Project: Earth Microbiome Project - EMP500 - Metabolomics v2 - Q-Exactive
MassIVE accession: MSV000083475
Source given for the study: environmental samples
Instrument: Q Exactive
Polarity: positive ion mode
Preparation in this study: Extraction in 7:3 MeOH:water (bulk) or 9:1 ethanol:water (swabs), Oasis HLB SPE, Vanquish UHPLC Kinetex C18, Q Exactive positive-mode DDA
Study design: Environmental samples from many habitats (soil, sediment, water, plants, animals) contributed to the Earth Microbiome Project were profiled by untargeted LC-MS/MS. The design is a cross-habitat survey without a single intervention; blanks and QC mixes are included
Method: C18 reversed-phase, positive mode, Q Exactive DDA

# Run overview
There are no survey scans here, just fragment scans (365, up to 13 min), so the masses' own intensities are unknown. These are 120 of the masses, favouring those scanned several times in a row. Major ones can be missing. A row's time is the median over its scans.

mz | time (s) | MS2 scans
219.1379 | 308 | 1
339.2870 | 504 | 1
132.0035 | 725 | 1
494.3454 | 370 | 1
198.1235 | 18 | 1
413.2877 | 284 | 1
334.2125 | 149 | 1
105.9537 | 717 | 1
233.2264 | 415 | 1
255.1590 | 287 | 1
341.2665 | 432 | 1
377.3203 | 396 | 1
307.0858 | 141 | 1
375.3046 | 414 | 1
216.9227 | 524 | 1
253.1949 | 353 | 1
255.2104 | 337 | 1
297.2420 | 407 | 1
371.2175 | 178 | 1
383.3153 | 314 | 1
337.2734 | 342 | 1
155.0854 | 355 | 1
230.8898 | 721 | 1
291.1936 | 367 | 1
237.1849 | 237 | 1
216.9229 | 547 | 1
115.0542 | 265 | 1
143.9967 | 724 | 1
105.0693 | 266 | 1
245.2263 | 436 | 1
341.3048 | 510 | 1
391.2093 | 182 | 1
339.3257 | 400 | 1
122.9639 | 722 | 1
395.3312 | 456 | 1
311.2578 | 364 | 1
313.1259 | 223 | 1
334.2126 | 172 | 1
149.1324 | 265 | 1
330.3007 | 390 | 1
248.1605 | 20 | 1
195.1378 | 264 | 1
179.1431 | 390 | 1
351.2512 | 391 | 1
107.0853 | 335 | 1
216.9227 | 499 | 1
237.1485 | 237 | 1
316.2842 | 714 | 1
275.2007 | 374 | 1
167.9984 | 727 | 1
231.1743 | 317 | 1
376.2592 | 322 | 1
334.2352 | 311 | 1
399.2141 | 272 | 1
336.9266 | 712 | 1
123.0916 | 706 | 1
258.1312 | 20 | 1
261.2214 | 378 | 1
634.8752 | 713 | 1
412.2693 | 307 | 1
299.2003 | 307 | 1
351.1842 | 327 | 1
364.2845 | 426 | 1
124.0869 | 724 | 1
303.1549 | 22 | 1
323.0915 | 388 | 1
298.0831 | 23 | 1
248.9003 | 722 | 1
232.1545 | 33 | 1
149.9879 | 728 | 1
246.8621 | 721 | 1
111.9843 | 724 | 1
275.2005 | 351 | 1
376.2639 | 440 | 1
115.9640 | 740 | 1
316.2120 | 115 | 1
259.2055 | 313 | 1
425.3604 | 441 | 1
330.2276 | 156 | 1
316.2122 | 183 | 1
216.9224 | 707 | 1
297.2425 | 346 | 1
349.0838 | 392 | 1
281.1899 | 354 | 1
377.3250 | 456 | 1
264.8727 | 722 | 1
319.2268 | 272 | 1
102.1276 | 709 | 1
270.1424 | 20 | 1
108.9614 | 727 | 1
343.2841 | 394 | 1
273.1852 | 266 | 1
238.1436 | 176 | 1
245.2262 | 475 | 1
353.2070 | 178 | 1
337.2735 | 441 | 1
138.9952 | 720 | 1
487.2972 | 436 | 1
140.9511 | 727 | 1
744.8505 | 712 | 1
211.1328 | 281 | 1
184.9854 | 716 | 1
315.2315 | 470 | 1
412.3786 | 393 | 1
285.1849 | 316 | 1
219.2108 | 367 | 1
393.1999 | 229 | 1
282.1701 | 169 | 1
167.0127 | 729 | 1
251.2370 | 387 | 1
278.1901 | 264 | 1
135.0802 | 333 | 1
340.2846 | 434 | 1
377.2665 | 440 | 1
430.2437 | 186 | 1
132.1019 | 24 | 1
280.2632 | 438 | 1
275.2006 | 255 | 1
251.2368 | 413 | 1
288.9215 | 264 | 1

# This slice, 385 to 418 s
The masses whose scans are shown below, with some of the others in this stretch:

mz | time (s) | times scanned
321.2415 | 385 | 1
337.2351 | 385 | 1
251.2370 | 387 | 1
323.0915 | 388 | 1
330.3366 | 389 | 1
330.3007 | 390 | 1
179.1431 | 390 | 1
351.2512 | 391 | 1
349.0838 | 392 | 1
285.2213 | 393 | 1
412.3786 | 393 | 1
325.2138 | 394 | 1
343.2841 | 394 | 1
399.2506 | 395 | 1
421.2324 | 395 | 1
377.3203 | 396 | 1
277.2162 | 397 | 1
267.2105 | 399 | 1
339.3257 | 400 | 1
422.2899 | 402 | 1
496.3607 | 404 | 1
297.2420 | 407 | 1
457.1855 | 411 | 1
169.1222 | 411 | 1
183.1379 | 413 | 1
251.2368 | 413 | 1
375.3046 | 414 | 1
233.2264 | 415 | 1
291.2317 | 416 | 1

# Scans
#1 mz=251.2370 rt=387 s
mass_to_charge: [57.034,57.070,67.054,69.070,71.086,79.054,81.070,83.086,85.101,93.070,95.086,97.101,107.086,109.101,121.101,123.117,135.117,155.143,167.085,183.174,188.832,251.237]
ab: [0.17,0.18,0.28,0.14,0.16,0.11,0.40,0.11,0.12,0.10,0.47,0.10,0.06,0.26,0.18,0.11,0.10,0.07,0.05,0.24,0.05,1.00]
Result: Composition C17H31O+; not identified further. Class: Organooxygen compounds.
Peak formulas, by exact mass:
  m/z 251.237 C17H31O+ precursor
  m/z 183.174 C12H23O+ loss of C5H8
  m/z 155.143 C10H19O+ loss of C7H12
  m/z 135.117 C10H15+
  m/z 123.117 C9H15+
  m/z 121.101 C9H13+
  m/z 109.101 C8H13+
  m/z 107.086 C8H11+
  m/z 97.101 C7H13+
  m/z 95.086 C7H11+
  m/z 93.070 C7H9+
  m/z 85.101 C6H13+
  m/z 83.086 C6H11+
  m/z 81.070 C6H9+
  m/z 79.054 C6H7+
  m/z 71.086 C5H11+
  m/z 69.070 C5H9+
  m/z 67.054 C5H7+
  m/z 57.070 C4H9+
  m/z 57.034 C3H5O+

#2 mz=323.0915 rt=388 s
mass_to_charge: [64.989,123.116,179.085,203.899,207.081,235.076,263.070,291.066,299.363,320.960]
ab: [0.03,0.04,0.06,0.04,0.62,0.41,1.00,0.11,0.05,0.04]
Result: Best structure, with high confidence: Vulpinic acid, COC(=O)C(=C1OC(=O)C(c2ccccc2)=C1O)c1ccccc1 (C19H14O5, [M+H]+). Class: Dihydrofurans.
Ranked candidates for C19H14O5 [M+H]+:
  Vulpinic acid, COC(=O)C(=C1OC(=O)C(c2ccccc2)=C1O)c1ccccc1 (100%)
  something else (0%)
Peak formulas, by exact mass:
  m/z 291.066 C18H11O4+ loss of CH4O
  m/z 263.070 C17H11O3+ (piece *C(=C1OC(=O)C(c2ccccc2)=C1O)c1ccccc1)
  m/z 235.076 C16H11O2+ loss of C3H4O3
  m/z 207.081 C15H11O+
  m/z 179.085 C14H11+

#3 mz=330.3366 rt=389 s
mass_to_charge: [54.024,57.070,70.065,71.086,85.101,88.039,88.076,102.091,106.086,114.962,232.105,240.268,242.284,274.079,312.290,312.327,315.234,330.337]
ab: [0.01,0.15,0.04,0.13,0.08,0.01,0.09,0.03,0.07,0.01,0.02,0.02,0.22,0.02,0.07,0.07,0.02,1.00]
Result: Composition C20H44NO2+; not identified further.
Ranked candidates:
  eicosanoate, CCCCCCCCCCCCCCCCCCCC(=O)O as [M+NH4]+ (14%)
  CCCCCCCCCCCCCCCCNC(C)(CO)CO as [M+H]+ (in silico) (12%)
  2-[hexadecyl(2-hydroxyethyl)amino]ethanol, CCCCCCCCCCCCCCCCN(CCO)CCO as [M+H]+ (5%)
  something else (69%)
Peak formulas, by exact mass:
  m/z 330.337 C20H44NO2+ precursor
  m/z 242.284 C16H36N+ loss of C4H8O2
  m/z 240.268 C16H34N+ loss of C4H10O2
  m/z 106.086 C4H12NO2+
  m/z 102.091 C5H12NO+
  m/z 88.076 C4H10NO+
  m/z 85.101 C6H13+
  m/z 71.086 C5H11+
  m/z 70.065 C4H8N+
  m/z 57.070 C4H9+

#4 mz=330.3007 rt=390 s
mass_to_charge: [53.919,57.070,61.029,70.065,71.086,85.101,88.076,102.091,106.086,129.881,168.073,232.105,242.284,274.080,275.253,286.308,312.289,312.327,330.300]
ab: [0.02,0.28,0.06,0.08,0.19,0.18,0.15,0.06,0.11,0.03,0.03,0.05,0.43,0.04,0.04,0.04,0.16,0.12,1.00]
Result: Ion C19H40NO3+, likely [M+H]+ of C19H39NO3; structure open.
Ranked candidates for C19H39NO3 [M+H]+:
  N-hexadecyl-2,3-dihydroxypropanamide, CCCCCCCCCCCCCCCCNC(=O)C(O)CO (36%)
  something else (64%)
Peak formulas, by exact mass:
  m/z 330.300 C19H40NO3+ precursor
  m/z 312.289 C19H38NO2+ loss of H2O
  m/z 242.284 C16H36N+ loss of C3H4O3
  m/z 106.086 C4H12NO2+
  m/z 102.091 C5H12NO+
  m/z 88.076 C4H10NO+
  m/z 85.101 C6H13+
  m/z 71.086 C5H11+
  m/z 70.065 C4H8N+
  m/z 61.029 C2H5O2+
  m/z 57.070 C4H9+

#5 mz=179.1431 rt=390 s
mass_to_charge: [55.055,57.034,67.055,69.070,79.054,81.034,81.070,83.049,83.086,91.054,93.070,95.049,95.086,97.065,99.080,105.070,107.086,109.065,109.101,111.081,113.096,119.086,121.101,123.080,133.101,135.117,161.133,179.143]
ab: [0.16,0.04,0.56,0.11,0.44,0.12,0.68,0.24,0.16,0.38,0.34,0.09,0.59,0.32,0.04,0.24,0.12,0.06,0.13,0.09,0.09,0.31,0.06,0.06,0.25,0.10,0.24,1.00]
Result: Composition C12H19O+; not identified further.
Peak formulas, by exact mass:
  m/z 179.143 C12H19O+ precursor
  m/z 161.133 C12H17+ loss of H2O
  m/z 135.117 C10H15+ loss of C2H4O
  m/z 133.101 C10H13+ loss of C2H6O
  m/z 123.080 C8H11O+ loss of C4H8
  m/z 121.101 C9H13+ loss of C3H6O
  m/z 119.086 C9H11+ loss of C3H8O
  m/z 113.096 C7H13O+ loss of C5H6
  m/z 111.081 C7H11O+ loss of C5H8
  m/z 109.101 C8H13+ loss of C4H6O
  m/z 109.065 C7H9O+ loss of C5H10
  m/z 107.086 C8H11+ loss of C4H8O
  m/z 105.070 C8H9+ loss of C4H10O
  m/z 99.080 C6H11O+ loss of C6H8
  m/z 97.065 C6H9O+ loss of C6H10
  m/z 95.086 C7H11+ loss of C5H8O
  m/z 95.049 C6H7O+ loss of C6H12
  m/z 93.070 C7H9+ loss of C5H10O
  m/z 91.054 C7H7+ loss of C5H12O
  m/z 83.086 C6H11+ loss of C6H8O
  m/z 83.049 C5H7O+ loss of C7H12
  m/z 81.070 C6H9+ loss of C6H10O
  m/z 81.034 C5H5O+ loss of C7H14
  m/z 79.054 C6H7+
  m/z 69.070 C5H9+
  m/z 67.055 C5H7+
  m/z 57.034 C3H5O+
  m/z 55.055 C4H7+

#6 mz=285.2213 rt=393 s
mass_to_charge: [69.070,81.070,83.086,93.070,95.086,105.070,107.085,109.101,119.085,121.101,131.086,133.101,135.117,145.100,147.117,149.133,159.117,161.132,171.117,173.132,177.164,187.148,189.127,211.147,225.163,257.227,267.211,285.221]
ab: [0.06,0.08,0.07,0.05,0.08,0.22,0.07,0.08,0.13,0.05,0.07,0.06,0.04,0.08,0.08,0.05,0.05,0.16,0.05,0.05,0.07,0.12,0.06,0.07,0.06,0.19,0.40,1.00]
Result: Composition C20H29O+; not identified further.
Peak formulas, by exact mass:
  m/z 285.221 C20H29O+ precursor
  m/z 267.211 C20H27+ loss of H2O
  m/z 225.163 C17H21+ loss of C3H8O
  m/z 189.127 C13H17O+ loss of C7H12
  m/z 187.148 C14H19+ loss of C6H10O
  m/z 177.164 C13H21+
  m/z 173.132 C13H17+
  m/z 171.117 C13H15+
  m/z 161.132 C12H17+
  m/z 159.117 C12H15+
  m/z 149.133 C11H17+
  m/z 147.117 C11H15+
  m/z 145.100 C11H13+
  m/z 135.117 C10H15+
  m/z 133.101 C10H13+
  m/z 131.086 C10H11+
  m/z 121.101 C9H13+
  m/z 119.085 C9H11+
  m/z 109.101 C8H13+
  m/z 107.085 C8H11+
  m/z 105.070 C8H9+
  m/z 95.086 C7H11+
  m/z 93.070 C7H9+
  m/z 83.086 C6H11+
  m/z 81.070 C6H9+
  m/z 69.070 C5H9+

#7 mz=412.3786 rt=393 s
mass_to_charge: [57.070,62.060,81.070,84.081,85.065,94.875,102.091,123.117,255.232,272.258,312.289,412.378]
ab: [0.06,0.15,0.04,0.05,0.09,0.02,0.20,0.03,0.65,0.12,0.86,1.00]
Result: Ion C25H50NO3+, likely [M+H]+ of C25H49NO3; structure open. Class: Fatty Acyls.
Ranked candidates for C25H49NO3 [M+H]+:
  CCCCCCCCCCCCCC(=O)OCCN1C(C)(C)CC(O)CC1(C)C (in silico) (18%)
  something else (82%)
Peak formulas, by exact mass:
  m/z 412.378 C25H50NO3+ precursor
  m/z 312.289 C19H38NO2+
  m/z 272.258 C16H34NO2+
  m/z 255.232 C16H31O2+
  m/z 102.091 C5H12NO+
  m/z 85.065 C5H9O+
  m/z 84.081 C5H10N+
  m/z 81.070 C6H9+
  m/z 62.060 C2H8NO+
  m/z 57.070 C4H9+

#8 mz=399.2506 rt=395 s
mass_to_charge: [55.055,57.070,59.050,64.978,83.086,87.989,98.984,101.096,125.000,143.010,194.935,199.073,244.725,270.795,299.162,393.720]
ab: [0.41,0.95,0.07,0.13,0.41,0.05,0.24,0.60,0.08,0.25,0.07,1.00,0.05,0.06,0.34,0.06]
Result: Composition C18H40O7P+; not identified further. Class: Organic phosphoric acids and derivatives.
Peak formulas, by exact mass:
  m/z 299.162 C12H28O6P+
  m/z 199.073 C6H16O5P+
  m/z 143.010 C2H8O5P+
  m/z 125.000 C2H6O4P+
  m/z 101.096 C6H13O+
  m/z 98.984 H4O4P+
  m/z 83.086 C6H11+
  m/z 59.050 C3H7O+
  m/z 57.070 C4H9+
  m/z 55.055 C4H7+

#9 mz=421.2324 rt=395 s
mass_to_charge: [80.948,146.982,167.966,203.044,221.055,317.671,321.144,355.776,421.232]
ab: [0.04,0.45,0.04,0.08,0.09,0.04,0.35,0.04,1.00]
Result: Ion C18H39NaO7P+, likely [M+Na]+ of C18H39O7P; structure open. Class: Organic phosphoric acids and derivatives.
Ranked candidates for C18H39O7P [M+Na]+:
  Tri(butoxyethyl)phosphate, CCCCOCCOP(=O)(OCCOCCCC)OCCOCCCC (17%)
  something else (83%)
Peak formulas, by exact mass:
  m/z 421.232 C18H39NaO7P+ precursor
  m/z 321.144 C12H27NaO6P+
  m/z 221.055 C6H15NaO5P+
  m/z 203.044 C6H13NaO4P+
  m/z 146.982 C2H5NaO4P+

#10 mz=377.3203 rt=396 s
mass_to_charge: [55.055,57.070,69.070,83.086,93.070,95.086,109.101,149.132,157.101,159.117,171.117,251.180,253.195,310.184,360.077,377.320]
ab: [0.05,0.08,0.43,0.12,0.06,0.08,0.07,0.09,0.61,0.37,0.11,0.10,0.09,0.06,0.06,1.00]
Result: Composition C28H41+; not identified further.
Ranked candidates for C28H44O2 [M+H-2H2O]+:
  CC1=C(C=CC2=CCCC3(C)C2CCC3C(C)C=CC(C)C(C)C)CC(O)CC1O (6%)
  CC(C)C(C)C=CC(C)C1CCC2C3=C(CCC21C)C1(C)CCC(O)CC1(O)C=C3 (in silico) (5%)
  something else (89%)
Peak formulas, by exact mass:
  m/z 377.320 C28H41+ precursor
  m/z 253.195 C19H25+
  m/z 251.180 C19H23+
  m/z 171.117 C13H15+
  m/z 159.117 C12H15+
  m/z 157.101 C12H13+
  m/z 149.132 C11H17+
  m/z 109.101 C8H13+
  m/z 95.086 C7H11+
  m/z 93.070 C7H9+
  m/z 83.086 C6H11+
  m/z 69.070 C5H9+
  m/z 57.070 C4H9+
  m/z 55.055 C4H7+

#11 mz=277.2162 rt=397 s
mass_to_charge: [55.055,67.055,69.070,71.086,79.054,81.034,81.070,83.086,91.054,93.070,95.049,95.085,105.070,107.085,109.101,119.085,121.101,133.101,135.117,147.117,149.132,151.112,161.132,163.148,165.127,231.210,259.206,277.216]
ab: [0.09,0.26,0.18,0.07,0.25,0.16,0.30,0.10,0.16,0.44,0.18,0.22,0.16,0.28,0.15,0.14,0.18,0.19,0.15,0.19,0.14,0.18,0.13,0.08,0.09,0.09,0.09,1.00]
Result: Composition C18H29O2+; not identified further.
Peak formulas, by exact mass:
  m/z 277.216 C18H29O2+ precursor
  m/z 259.206 C18H27O+ loss of H2O
  m/z 231.210 C17H27+ loss of CH2O2
  m/z 165.127 C11H17O+
  m/z 163.148 C12H19+
  m/z 161.132 C12H17+
  m/z 151.112 C10H15O+
  m/z 149.132 C11H17+
  m/z 147.117 C11H15+
  m/z 135.117 C10H15+
  m/z 133.101 C10H13+
  m/z 121.101 C9H13+
  m/z 119.085 C9H11+
  m/z 109.101 C8H13+
  m/z 107.085 C8H11+
  m/z 105.070 C8H9+
  m/z 95.085 C7H11+
  m/z 95.049 C6H7O+
  m/z 93.070 C7H9+
  m/z 91.054 C7H7+
  m/z 83.086 C6H11+
  m/z 81.070 C6H9+
  m/z 81.034 C5H5O+
  m/z 79.054 C6H7+
  m/z 71.086 C5H11+
  m/z 69.070 C5H9+
  m/z 67.055 C5H7+
  m/z 55.055 C4H7+

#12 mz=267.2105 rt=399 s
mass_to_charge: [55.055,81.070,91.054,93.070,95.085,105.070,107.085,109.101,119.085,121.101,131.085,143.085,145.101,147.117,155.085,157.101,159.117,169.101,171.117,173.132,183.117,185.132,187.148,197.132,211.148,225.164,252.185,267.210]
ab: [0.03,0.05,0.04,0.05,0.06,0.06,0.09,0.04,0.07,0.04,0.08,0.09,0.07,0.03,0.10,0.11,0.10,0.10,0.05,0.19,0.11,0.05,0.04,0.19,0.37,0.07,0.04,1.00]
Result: Composition C20H27+; not identified further.
Peak formulas, by exact mass:
  m/z 267.210 C20H27+ precursor
  m/z 225.164 C17H21+ loss of C3H6
  m/z 211.148 C16H19+ loss of C4H8
  m/z 197.132 C15H17+ loss of C5H10
  m/z 187.148 C14H19+ loss of C6H8
  m/z 185.132 C14H17+ loss of C6H10
  m/z 183.117 C14H15+ loss of C6H12
  m/z 173.132 C13H17+ loss of C7H10
  m/z 171.117 C13H15+ loss of C7H12
  m/z 169.101 C13H13+ loss of C7H14
  m/z 159.117 C12H15+
  m/z 157.101 C12H13+
  m/z 155.085 C12H11+
  m/z 147.117 C11H15+
  m/z 145.101 C11H13+
  m/z 143.085 C11H11+
  m/z 131.085 C10H11+
  m/z 121.101 C9H13+
  m/z 119.085 C9H11+
  m/z 109.101 C8H13+
  m/z 107.085 C8H11+
  m/z 105.070 C8H9+
  m/z 95.085 C7H11+
  m/z 93.070 C7H9+
  m/z 91.054 C7H7+
  m/z 81.070 C6H9+
  m/z 55.055 C4H7+

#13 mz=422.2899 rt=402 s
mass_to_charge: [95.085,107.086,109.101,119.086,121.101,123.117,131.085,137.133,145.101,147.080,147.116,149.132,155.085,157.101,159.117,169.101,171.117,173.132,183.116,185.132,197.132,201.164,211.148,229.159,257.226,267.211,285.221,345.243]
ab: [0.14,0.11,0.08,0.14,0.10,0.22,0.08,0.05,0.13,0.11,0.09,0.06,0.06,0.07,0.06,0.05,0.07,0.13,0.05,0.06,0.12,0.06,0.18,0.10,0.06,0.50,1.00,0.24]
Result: Composition C24H40NO5+; not identified further.
Peak formulas, by exact mass:
  m/z 345.243 C22H33O3+ loss of C2H7NO2
  m/z 285.221 C20H29O+
  m/z 257.226 C19H29+
  m/z 229.159 C16H21O+
  m/z 211.148 C16H19+
  m/z 201.164 C15H21+
  m/z 197.132 C15H17+
  m/z 185.132 C14H17+
  m/z 183.116 C14H15+
  m/z 173.132 C13H17+
  m/z 171.117 C13H15+
  m/z 169.101 C13H13+
  m/z 159.117 C12H15+
  m/z 157.101 C12H13+
  m/z 155.085 C12H11+
  m/z 149.132 C11H17+
  m/z 147.116 C11H15+
  m/z 147.080 C10H11O+
  m/z 145.101 C11H13+
  m/z 137.133 C10H17+
  m/z 131.085 C10H11+
  m/z 123.117 C9H15+
  m/z 121.101 C9H13+
  m/z 119.086 C9H11+
  m/z 109.101 C8H13+
  m/z 107.086 C8H11+
  m/z 95.085 C7H11+

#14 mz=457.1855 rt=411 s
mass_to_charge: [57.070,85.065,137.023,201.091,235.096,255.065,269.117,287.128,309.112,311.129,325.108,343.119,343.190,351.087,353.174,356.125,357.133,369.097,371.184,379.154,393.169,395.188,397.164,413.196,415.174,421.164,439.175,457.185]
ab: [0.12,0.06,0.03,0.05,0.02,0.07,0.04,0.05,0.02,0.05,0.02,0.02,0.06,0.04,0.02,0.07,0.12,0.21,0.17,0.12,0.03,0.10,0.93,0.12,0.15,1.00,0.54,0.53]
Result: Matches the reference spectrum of Lobaric Acid. Formula C25H28O8, ion [M+H]+, structure CCCCCc1c2c(cc(O)c1C(=O)O)OC(=O)c1c(cc(OC)cc1C(=O)CCCC)O2. Stereochemistry is not determined.
Peak formulas, by exact mass:
  m/z 457.185 C25H29O8+ precursor
  m/z 439.175 C25H27O7+ loss of H2O
  m/z 421.164 C25H25O6+ loss of 2 H2O
  m/z 413.196 C24H29O6+ loss of CO2
  m/z 397.164 C23H25O6+ loss of C2H4O2
  m/z 393.169 C24H25O5+ loss of CH2O2 + H2O
  m/z 379.154 C23H23O5+ loss of C2H6O3
  m/z 369.097 C20H17O7+ loss of C5H12O
  m/z 357.133 C20H21O6+
  m/z 343.190 C21H27O4+
  m/z 309.112 C19H17O4+
  m/z 287.128 C17H19O4+
  m/z 269.117 C17H17O3+
  m/z 255.065 C15H11O4+
  m/z 201.091 C13H13O2+
  m/z 85.065 C5H9O+ (piece *C(=O)CCCC)
  m/z 57.070 C4H9+ (piece *CCCC)

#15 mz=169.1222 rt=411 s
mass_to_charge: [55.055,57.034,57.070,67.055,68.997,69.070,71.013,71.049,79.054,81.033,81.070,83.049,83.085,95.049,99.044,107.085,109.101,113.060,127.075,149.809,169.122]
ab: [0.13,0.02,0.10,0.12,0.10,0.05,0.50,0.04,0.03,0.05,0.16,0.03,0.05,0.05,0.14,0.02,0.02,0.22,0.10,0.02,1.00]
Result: Ion C10H17O2+, likely [M+H]+ of C10H16O2; structure open.
Peak formulas, by exact mass:
  m/z 169.122 C10H17O2+ precursor
  m/z 127.075 C7H11O2+ loss of C3H6
  m/z 113.060 C6H9O2+ loss of C4H8
  m/z 109.101 C8H13+ loss of C2H4O2
  m/z 107.085 C8H11+ loss of C2H6O2
  m/z 99.044 C5H7O2+ loss of C5H10
  m/z 95.049 C6H7O+ loss of C4H10O
  m/z 83.085 C6H11+ loss of C4H6O2
  m/z 83.049 C5H7O+ loss of C5H10O
  m/z 81.070 C6H9+ loss of C4H8O2
  m/z 81.033 C5H5O+ loss of C5H12O
  m/z 79.054 C6H7+ loss of C4H10O2
  m/z 71.049 C4H7O+ loss of C6H10O
  m/z 71.013 C3H3O2+ loss of C7H14
  m/z 69.070 C5H9+
  m/z 68.997 C3HO2+
  m/z 67.055 C5H7+
  m/z 57.070 C4H9+
  m/z 57.034 C3H5O+
  m/z 55.055 C4H7+

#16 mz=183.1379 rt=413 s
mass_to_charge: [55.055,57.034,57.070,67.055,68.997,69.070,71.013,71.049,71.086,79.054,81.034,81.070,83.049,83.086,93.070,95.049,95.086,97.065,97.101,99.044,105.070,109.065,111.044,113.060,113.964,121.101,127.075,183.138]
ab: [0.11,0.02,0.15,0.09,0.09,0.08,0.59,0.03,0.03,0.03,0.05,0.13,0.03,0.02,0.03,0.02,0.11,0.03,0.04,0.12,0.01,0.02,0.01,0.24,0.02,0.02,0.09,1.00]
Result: Composition C11H19O2+; not identified further.
Peak formulas, by exact mass:
  m/z 183.138 C11H19O2+ precursor
  m/z 127.075 C7H11O2+ loss of C4H8
  m/z 113.060 C6H9O2+ loss of C5H10
  m/z 99.044 C5H7O2+ loss of C6H12
  m/z 97.101 C7H13+ loss of C4H6O2
  m/z 97.065 C6H9O+ loss of C5H10O
  m/z 95.086 C7H11+ loss of C4H8O2
  m/z 93.070 C7H9+ loss of C4H10O2
  m/z 83.049 C5H7O+
  m/z 81.070 C6H9+
  m/z 81.034 C5H5O+
  m/z 79.054 C6H7+
  m/z 71.086 C5H11+
  m/z 71.049 C4H7O+
  m/z 71.013 C3H3O2+
  m/z 69.070 C5H9+
  m/z 68.997 C3HO2+
  m/z 67.055 C5H7+
  m/z 57.070 C4H9+
  m/z 55.055 C4H7+

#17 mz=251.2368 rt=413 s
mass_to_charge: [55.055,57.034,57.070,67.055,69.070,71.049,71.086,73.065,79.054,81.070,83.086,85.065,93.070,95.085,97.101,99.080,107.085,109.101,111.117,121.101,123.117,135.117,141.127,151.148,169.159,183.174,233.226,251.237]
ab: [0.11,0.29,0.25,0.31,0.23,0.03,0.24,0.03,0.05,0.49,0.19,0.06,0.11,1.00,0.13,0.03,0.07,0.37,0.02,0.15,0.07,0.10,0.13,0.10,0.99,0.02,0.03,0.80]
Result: Composition C17H31O+; not identified further. Class: Organooxygen compounds.
Peak formulas, by exact mass:
  m/z 251.237 C17H31O+ precursor
  m/z 169.159 C11H21O+ loss of C6H10
  m/z 151.148 C11H19+
  m/z 141.127 C9H17O+
  m/z 135.117 C10H15+
  m/z 123.117 C9H15+
  m/z 121.101 C9H13+
  m/z 109.101 C8H13+
  m/z 107.085 C8H11+
  m/z 97.101 C7H13+
  m/z 95.085 C7H11+
  m/z 93.070 C7H9+
  m/z 85.065 C5H9O+
  m/z 83.086 C6H11+
  m/z 81.070 C6H9+
  m/z 79.054 C6H7+
  m/z 71.086 C5H11+
  m/z 69.070 C5H9+
  m/z 67.055 C5H7+
  m/z 57.070 C4H9+
  m/z 57.034 C3H5O+
  m/z 55.055 C4H7+

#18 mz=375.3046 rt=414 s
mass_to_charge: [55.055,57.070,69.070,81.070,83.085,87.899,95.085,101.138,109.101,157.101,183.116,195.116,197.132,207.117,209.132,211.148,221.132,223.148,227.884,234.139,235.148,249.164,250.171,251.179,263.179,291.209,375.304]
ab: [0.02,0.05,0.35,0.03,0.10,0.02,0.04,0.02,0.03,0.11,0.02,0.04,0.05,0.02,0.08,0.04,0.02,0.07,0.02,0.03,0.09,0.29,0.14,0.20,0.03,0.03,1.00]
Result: Composition C28H39+; not identified further.
Peak formulas, by exact mass:
  m/z 375.304 C28H39+ precursor
  m/z 263.179 C20H23+
  m/z 251.179 C19H23+
  m/z 250.171 C19H22+•
  m/z 249.164 C19H21+
  m/z 235.148 C18H19+
  m/z 223.148 C17H19+
  m/z 221.132 C17H17+
  m/z 211.148 C16H19+
  m/z 209.132 C16H17+
  m/z 207.117 C16H15+
  m/z 197.132 C15H17+
  m/z 195.116 C15H15+
  m/z 183.116 C14H15+
  m/z 157.101 C12H13+
  m/z 109.101 C8H13+
  m/z 95.085 C7H11+
  m/z 83.085 C6H11+
  m/z 81.070 C6H9+
  m/z 69.070 C5H9+
  m/z 57.070 C4H9+
  m/z 55.055 C4H7+

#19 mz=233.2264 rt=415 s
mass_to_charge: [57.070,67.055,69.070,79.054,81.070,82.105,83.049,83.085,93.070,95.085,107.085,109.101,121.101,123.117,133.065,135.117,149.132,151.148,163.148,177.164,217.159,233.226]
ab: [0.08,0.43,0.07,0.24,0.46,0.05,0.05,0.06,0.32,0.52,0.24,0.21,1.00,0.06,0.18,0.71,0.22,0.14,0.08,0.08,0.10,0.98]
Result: Composition C17H29+; not identified further.
Peak formulas, by exact mass:
  m/z 233.226 C17H29+ precursor
  m/z 177.164 C13H21+ loss of C4H8
  m/z 163.148 C12H19+ loss of C5H10
  m/z 151.148 C11H19+ loss of C6H10
  m/z 149.132 C11H17+ loss of C6H12
  m/z 135.117 C10H15+ loss of C7H14
  m/z 123.117 C9H15+
  m/z 121.101 C9H13+
  m/z 109.101 C8H13+
  m/z 107.085 C8H11+
  m/z 95.085 C7H11+
  m/z 93.070 C7H9+
  m/z 83.085 C6H11+
  m/z 81.070 C6H9+
  m/z 79.054 C6H7+
  m/z 69.070 C5H9+
  m/z 67.055 C5H7+
  m/z 57.070 C4H9+

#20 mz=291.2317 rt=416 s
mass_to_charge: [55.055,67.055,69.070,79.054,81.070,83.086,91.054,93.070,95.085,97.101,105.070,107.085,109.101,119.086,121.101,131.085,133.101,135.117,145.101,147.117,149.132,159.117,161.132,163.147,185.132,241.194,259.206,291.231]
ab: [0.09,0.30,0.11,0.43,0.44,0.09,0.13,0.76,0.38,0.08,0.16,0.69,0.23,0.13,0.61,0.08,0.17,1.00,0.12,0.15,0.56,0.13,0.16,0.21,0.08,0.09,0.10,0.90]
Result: Composition C19H31O2+; not identified further. Class: Fatty Acyls.
Peak formulas, by exact mass:
  m/z 291.231 C19H31O2+ precursor
  m/z 259.206 C18H27O+ loss of CH4O
  m/z 241.194 C18H25+
  m/z 163.147 C12H19+
  m/z 161.132 C12H17+
  m/z 159.117 C12H15+
  m/z 149.132 C11H17+
  m/z 147.117 C11H15+
  m/z 145.101 C11H13+
  m/z 135.117 C10H15+
  m/z 133.101 C10H13+
  m/z 131.085 C10H11+
  m/z 121.101 C9H13+
  m/z 119.086 C9H11+
  m/z 109.101 C8H13+
  m/z 107.085 C8H11+
  m/z 105.070 C8H9+
  m/z 97.101 C7H13+
  m/z 95.085 C7H11+
  m/z 93.070 C7H9+
  m/z 91.054 C7H7+
  m/z 83.086 C6H11+
  m/z 81.070 C6H9+
  m/z 79.054 C6H7+
  m/z 69.070 C5H9+
  m/z 67.055 C5H7+
  m/z 55.055 C4H7+

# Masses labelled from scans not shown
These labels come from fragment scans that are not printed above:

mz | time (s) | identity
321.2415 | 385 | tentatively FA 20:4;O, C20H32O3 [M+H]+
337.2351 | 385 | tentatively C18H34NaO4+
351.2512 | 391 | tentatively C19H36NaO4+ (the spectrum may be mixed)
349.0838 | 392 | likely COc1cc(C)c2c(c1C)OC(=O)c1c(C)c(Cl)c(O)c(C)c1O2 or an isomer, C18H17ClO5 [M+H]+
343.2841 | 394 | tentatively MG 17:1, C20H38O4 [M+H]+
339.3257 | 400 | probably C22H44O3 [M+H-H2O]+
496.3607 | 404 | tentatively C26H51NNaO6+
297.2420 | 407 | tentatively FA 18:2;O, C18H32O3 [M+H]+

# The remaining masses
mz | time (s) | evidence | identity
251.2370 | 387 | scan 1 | C17H31O+
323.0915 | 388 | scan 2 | Vulpinic acid, C19H14O5 [M+H]+
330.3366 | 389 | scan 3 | C20H44NO2+
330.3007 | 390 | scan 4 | probably C19H39NO3 [M+H]+
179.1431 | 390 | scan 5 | C12H19O+
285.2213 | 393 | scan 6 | C20H29O+
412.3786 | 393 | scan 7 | probably C25H49NO3 [M+H]+
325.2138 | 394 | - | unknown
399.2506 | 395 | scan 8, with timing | probably [M+H]+ of the molecule that gives 421.2324 (C18H39O7P)
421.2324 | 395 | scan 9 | probably C18H39O7P [M+Na]+
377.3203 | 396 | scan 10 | C28H41+
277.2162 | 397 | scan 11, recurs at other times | C18H29O2+ (perhaps background, or a peak's tail)
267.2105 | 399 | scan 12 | C20H27+
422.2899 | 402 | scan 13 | C24H40NO5+
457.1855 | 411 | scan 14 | putatively Lobaric Acid, C25H28O8 [M+H]+
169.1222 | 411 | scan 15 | probably C10H16O2 [M+H]+
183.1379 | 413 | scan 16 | C11H19O2+
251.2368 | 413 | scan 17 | C17H31O+
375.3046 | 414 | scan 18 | C28H39+
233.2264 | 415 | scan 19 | C17H29+
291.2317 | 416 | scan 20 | C19H31O2+

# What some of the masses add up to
- At 395 s, 2 masses probably come from one molecule, C18H39O7P: 421.2324 [M+Na]+ and 399.2506 [M+H]+.